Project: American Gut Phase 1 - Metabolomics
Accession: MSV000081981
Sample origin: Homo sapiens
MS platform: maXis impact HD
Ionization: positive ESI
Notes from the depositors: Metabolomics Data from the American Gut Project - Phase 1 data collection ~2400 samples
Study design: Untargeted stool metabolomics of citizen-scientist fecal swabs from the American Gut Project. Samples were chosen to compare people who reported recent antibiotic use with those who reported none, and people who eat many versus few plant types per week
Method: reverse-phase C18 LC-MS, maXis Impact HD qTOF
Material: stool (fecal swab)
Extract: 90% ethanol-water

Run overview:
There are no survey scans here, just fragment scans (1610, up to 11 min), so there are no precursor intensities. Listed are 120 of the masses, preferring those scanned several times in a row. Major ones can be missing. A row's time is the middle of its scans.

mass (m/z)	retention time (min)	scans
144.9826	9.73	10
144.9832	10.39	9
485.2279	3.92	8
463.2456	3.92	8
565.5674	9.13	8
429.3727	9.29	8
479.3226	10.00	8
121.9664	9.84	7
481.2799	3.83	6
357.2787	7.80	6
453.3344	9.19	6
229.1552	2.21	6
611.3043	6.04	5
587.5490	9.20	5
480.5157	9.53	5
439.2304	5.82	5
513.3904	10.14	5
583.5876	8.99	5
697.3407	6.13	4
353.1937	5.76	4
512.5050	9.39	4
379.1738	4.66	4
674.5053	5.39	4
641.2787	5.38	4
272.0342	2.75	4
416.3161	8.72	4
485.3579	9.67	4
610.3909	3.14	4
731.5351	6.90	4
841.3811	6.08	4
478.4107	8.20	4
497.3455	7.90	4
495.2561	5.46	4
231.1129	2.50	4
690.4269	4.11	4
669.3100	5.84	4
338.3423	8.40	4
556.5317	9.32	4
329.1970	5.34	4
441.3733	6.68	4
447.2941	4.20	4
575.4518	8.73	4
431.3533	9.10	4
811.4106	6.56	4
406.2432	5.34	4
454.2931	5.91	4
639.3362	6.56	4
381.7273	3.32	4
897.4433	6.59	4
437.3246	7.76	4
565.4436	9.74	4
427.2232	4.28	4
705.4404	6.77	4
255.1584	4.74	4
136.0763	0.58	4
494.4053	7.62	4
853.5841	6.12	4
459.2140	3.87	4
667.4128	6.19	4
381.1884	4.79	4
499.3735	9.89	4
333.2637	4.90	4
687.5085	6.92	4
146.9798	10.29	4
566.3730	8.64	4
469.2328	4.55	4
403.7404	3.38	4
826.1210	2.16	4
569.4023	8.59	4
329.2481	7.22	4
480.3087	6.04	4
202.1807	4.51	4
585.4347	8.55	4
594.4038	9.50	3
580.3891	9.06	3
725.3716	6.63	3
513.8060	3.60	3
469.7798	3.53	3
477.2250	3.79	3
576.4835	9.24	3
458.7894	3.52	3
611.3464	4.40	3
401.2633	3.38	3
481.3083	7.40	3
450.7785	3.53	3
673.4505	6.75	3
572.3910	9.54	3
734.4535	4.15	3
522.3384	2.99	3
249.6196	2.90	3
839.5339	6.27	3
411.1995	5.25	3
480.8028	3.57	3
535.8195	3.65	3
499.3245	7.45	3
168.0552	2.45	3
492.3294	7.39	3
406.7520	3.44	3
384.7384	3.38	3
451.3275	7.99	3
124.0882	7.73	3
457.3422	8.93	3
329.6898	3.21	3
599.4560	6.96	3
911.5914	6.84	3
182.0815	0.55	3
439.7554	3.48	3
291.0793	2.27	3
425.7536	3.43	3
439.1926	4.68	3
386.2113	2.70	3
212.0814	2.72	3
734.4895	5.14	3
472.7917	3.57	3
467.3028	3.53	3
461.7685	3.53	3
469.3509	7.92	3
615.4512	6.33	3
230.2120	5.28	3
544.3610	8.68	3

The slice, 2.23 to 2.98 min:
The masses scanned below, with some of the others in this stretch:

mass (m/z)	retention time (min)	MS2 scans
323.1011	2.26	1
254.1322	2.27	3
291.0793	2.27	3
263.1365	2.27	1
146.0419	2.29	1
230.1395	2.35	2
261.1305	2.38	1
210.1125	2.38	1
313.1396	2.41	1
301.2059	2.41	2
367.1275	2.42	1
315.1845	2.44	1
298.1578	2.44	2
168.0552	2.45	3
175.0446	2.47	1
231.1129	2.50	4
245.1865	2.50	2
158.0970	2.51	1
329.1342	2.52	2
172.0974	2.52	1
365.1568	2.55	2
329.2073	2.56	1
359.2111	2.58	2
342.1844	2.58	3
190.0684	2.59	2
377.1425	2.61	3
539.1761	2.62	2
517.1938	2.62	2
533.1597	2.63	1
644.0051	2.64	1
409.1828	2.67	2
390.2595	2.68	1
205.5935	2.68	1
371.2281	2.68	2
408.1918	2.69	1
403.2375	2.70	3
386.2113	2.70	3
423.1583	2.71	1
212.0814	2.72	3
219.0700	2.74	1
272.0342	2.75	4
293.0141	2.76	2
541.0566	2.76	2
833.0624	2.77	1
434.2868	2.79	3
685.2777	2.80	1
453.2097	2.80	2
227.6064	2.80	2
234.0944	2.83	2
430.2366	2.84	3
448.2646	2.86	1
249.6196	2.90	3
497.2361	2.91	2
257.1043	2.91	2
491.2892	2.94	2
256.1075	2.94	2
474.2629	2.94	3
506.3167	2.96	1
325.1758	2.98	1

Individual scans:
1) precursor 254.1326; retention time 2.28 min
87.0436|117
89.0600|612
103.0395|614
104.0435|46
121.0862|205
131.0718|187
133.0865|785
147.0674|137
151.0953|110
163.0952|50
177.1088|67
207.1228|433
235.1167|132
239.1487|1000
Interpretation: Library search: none. Formula: undetermined. Small ions: 87.0436 C4H7O2+.

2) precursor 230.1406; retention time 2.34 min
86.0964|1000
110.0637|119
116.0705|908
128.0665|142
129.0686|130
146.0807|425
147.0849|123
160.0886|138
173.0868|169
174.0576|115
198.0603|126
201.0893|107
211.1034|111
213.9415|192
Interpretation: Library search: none. Formula: undetermined. Small ions: 86.0964 C5H12N+.

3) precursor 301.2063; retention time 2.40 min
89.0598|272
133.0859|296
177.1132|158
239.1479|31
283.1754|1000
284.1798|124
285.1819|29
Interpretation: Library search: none. Formula: undetermined. Small ions: 89.0598 C4H9O2+.

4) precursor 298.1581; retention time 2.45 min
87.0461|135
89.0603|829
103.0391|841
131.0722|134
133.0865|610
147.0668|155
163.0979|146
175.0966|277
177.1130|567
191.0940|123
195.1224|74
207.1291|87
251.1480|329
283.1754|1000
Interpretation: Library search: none. Formula: undetermined. Small ions: 89.0603 C4H9O2+.

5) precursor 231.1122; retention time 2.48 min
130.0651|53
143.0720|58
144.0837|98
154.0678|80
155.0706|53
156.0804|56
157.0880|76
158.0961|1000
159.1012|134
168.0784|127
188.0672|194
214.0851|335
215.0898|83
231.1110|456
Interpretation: Likely Tetrahydroharman-3-carboxylic acid, CC1NC(C(=O)O)Cc2c1[nH]c1ccccc21 (C13H14N2O2, [M+H]+). Class: Harmala alkaloids. This scan alone may not settle the call.
Possible structures for C13H14N2O2 [M+H]+ (probability):
Tetrahydroharman-3-carboxylic acid, CC1NC(C(=O)O)Cc2c1[nH]c1ccccc21 (0.77)
other (0.23)
Peaks:
231.1110: precursor
214.0851: C13H12NO2+ (NH3 lost)
158.0961: C11H12N+ (C2H3NO2 lost)
156.0804: C11H10N+ (C2H5NO2 lost)
130.0651: C9H8N+ indolylmethyl (quinolinium)

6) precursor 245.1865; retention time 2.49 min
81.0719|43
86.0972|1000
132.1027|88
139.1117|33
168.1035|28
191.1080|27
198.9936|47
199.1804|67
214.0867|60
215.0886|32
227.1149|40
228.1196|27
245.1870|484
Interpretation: Ion C12H25N2O3+, likely [M+H]+ of C12H24N2O3; structure open. Class: Carboxylic acids and derivatives. This scan alone may not settle the call.
Possible structures for C12H24N2O3 [M+H]+ (probability):
Leucylleucine, CC(C)CC(N)C(=O)NC(CC(C)C)C(=O)O (0.23)
H-Leu-Ile-OH, CCC(C)C(NC(=O)C(N)CC(C)C)C(=O)O (0.07)
2-(2-aminohexanoylamino)-4-methylpentanoic acid, CCCCC(N)C(=O)NC(CC(C)C)C(=O)O (0.04)
H-Ile-Leu-OH, CCC(C)C(N)C(=O)NC(CC(C)C)C(=O)O (0.03)
other (0.63)
Peaks:
245.1870: precursor
199.1804: C11H23N2O+ (CH2O2 lost)
86.0972: C5H12N+

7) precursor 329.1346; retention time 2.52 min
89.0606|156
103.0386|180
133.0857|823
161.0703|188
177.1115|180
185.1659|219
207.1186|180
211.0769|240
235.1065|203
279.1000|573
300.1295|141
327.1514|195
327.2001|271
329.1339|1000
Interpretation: Tentative composition C14H21N2O7+. This scan alone may not settle the call.

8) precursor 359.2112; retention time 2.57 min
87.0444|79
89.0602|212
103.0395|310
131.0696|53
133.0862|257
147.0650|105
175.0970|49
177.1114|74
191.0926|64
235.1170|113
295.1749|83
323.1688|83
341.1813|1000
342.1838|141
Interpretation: Likely magnesium adduct ion: MgC17H35O4S+.

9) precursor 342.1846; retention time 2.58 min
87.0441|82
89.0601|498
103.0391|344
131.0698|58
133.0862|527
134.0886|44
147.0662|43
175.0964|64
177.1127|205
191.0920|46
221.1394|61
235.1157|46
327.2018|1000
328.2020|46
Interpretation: Likely magnesium adduct ion: MgC18H28N3S+.

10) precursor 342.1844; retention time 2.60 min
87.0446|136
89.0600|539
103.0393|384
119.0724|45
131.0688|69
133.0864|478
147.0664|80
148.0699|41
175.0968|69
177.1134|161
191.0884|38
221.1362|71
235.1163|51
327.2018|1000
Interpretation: Likely magnesium adduct ion: MgC18H28N3S+.

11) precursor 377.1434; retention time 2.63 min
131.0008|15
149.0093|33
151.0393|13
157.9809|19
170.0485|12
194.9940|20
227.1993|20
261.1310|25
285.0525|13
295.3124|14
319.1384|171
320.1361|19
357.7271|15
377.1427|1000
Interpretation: Tentatively Riboflavin, Cc1cc2nc3c(=O)[nH]c(=O)nc-3n(CC(O)C(O)C(O)CO)c2cc1C (C17H20N4O6, [M+H]+). Class: Pteridines and derivatives. This scan alone may not settle the call.
Possible structures for C17H20N4O6 [M+H]+ (probability):
Riboflavin, Cc1cc2nc3c(=O)[nH]c(=O)nc-3n(CC(O)C(O)C(O)CO)c2cc1C (0.53)
Cc1ccc2c(nc3c(=O)[nH]c(=O)nc-3n2CC(O)C(O)C(O)CO)c1C (0.07)
Cc1cc2nc3[nH]c(=O)n(CC(O)C(O)C(O)CO)c(=O)c3nc2cc1C (0.04)
Cc1cc2nc3c(=O)n(O)c(=O)nc-3n(CC(O)C(O)CCO)c2cc1C (in silico) (0.03)
other (0.33)
Peaks:
377.1427: precursor
320.1361: C16H20N2O5+•
319.1384: C15H19N4O4+ (C2H2O2 lost)
151.0393: C8H7O3+

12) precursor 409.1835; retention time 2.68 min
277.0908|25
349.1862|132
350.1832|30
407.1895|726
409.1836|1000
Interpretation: Composition C16H34KO9+; not identified further. This ion alone may not settle the call.

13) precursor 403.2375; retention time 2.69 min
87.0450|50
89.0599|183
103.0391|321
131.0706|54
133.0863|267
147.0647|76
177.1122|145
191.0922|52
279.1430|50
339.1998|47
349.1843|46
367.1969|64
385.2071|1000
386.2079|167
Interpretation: Likely magnesium adduct ion: MgC14H36N4O6Na+.

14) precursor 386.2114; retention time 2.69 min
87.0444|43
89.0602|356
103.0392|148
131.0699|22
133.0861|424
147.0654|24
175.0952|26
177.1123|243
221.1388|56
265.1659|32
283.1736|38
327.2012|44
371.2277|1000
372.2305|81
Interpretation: Likely magnesium adduct ion: MgC13H34N2O9+.

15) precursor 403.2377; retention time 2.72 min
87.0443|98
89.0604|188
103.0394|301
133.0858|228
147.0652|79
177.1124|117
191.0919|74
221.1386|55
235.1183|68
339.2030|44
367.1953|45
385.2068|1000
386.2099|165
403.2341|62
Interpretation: Likely magnesium adduct ion: MgC14H36N4O6Na+.

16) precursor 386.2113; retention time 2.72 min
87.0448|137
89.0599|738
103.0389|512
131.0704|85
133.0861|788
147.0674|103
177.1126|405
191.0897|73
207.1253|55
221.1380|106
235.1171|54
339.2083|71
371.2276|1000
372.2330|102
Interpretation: Likely magnesium adduct ion: MgC13H34N2O9+.

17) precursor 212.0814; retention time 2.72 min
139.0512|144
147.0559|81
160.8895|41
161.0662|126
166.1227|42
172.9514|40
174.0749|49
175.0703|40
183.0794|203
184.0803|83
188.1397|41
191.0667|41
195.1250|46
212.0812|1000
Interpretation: Tentative composition C12H10N3O+. This scan alone may not settle the call.

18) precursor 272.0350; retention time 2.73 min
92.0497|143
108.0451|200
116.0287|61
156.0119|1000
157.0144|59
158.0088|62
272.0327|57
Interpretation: Tentatively sulfamethizole, Cc1nnc(NS(=O)(=O)c2ccc(N)cc2)s1 (C9H10N4O2S2, [M+H]+). What was isolated is the M+1 isotope of that ion.

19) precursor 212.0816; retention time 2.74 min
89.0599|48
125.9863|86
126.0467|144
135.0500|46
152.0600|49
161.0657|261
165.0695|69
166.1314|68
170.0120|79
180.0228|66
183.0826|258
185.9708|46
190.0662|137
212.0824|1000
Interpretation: Tentative composition C12H10N3O+. This scan alone may not settle the call.

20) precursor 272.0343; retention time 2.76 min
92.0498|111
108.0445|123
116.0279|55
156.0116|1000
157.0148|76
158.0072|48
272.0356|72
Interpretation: Likely sulfamethizole, Cc1nnc(NS(=O)(=O)c2ccc(N)cc2)s1 (C9H10N4O2S2, [M+H]+). What was isolated is the M+1 isotope of that ion.

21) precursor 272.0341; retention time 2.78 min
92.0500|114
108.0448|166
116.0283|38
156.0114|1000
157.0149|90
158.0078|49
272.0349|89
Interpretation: Likely sulfamethizole, Cc1nnc(NS(=O)(=O)c2ccc(N)cc2)s1 (C9H10N4O2S2, [M+H]+). What was isolated is the M+1 isotope of that ion.

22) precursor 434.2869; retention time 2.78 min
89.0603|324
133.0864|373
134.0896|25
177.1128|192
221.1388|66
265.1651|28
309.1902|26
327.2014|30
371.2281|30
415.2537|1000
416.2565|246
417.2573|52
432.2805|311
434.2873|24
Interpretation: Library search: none. Formula: undetermined. Small ions: 89.0603 C4H9O2+.

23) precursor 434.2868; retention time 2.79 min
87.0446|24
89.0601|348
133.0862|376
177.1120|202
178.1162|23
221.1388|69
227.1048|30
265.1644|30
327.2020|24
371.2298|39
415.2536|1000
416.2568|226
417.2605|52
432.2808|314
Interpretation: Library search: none. Formula: undetermined. Small ions: 89.0601 C4H9O2+.

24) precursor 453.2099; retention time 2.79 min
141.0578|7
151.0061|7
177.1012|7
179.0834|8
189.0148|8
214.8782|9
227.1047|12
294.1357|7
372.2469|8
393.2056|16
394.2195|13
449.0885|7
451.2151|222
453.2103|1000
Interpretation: Tentative composition C24H31F2O6+. This scan alone may not settle the call.

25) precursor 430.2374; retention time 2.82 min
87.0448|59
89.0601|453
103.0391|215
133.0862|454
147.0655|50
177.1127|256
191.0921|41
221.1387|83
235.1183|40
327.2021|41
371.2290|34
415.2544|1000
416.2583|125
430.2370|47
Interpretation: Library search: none. Formula: undetermined. Small ions: 103.0391 C4H7O3+, 89.0601 C4H9O2+, 87.0448 C4H7O2+.

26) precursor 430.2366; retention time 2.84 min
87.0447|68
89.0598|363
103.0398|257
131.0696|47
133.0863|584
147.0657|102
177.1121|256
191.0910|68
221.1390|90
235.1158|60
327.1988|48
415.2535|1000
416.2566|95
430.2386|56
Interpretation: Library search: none. Formula: undetermined. Small ions: 103.0398 C4H7O3+, 89.0598 C4H9O2+, 87.0447 C4H7O2+.

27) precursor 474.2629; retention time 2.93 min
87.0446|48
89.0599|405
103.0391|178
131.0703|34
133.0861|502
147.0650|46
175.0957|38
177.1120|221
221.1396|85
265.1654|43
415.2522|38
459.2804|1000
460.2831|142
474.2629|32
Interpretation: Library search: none. Formula: undetermined. Small ions: 103.0391 C4H7O3+, 89.0599 C4H9O2+.

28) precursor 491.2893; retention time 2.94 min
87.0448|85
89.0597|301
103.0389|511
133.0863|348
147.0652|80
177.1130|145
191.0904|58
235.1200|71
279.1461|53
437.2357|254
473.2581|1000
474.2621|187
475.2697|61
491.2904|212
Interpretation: Tentative composition C28H44O5P+. The call may need more than this one scan.

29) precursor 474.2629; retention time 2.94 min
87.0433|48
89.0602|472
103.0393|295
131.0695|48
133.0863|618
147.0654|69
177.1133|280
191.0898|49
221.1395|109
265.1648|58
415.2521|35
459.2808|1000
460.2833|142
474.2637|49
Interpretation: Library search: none. Formula: undetermined. Small ions: 103.0393 C4H7O3+, 89.0602 C4H9O2+.

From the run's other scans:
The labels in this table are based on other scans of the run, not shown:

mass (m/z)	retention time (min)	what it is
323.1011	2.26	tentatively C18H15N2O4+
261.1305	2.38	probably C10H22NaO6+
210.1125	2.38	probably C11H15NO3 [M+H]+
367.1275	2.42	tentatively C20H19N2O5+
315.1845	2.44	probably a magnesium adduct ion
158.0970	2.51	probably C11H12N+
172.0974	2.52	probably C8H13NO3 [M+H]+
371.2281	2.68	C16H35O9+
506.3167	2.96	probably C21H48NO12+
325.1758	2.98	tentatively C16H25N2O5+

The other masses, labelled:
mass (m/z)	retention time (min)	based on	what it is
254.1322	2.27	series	likely an ethoxylated polymer, in a series 44.026 Da apart in neutral mass
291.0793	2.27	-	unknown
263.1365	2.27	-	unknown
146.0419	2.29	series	likely an ethoxylated polymer, in a series 44.026 Da apart in neutral mass
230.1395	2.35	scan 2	unknown
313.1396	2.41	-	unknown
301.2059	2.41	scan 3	unknown
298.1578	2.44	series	likely an ethoxylated polymer, in a series 44.026 Da apart in neutral mass
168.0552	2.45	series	likely an ethoxylated polymer, in a series 44.026 Da apart in neutral mass
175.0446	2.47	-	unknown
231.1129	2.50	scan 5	likely Tetrahydroharman-3-carboxylic acid, C13H14N2O2 [M+H]+
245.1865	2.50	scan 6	probably C12H24N2O3 [M+H]+
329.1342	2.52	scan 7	tentatively C14H21N2O7+
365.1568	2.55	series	likely an ethoxylated polymer, in a series 44.026 Da apart in neutral mass
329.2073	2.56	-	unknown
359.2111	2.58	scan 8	probably a magnesium adduct ion
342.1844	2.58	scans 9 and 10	probably a magnesium adduct ion, in a PEG-type series, so probably a contaminant
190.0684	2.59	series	likely an ethoxylated polymer, in a series 44.026 Da apart in neutral mass
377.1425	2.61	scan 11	tentatively Riboflavin, C17H20N4O6 [M+H]+
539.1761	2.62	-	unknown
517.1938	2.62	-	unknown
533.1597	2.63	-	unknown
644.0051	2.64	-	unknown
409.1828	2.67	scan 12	probably C16H34KO9+, in a PEG-type series, so probably a contaminant
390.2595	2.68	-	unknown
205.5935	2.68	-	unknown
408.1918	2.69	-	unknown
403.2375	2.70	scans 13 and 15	probably a magnesium adduct ion
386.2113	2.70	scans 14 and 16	probably a magnesium adduct ion, in a PEG-type series, so probably a contaminant
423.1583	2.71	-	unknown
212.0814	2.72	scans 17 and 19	tentatively C12H10N3O+
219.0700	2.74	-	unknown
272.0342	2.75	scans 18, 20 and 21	perhaps an isotope peak of C9H11N4O2S2+
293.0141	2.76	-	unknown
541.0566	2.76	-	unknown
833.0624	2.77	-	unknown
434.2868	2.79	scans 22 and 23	unknown
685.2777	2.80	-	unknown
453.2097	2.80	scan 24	tentatively C24H31F2O6+, in a PEG-type series, so probably a contaminant
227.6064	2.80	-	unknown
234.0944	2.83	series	likely an ethoxylated polymer, in a series 44.026 Da apart in neutral mass
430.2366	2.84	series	likely an ethoxylated polymer, in a series 44.026 Da apart in neutral mass
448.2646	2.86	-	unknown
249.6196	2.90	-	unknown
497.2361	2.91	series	likely an ethoxylated polymer, in a series 44.026 Da apart in neutral mass
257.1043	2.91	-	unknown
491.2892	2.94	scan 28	tentatively C28H44O5P+
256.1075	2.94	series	likely an ethoxylated polymer, in a series 44.026 Da apart in neutral mass
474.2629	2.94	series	likely an ethoxylated polymer, in a series 44.026 Da apart in neutral mass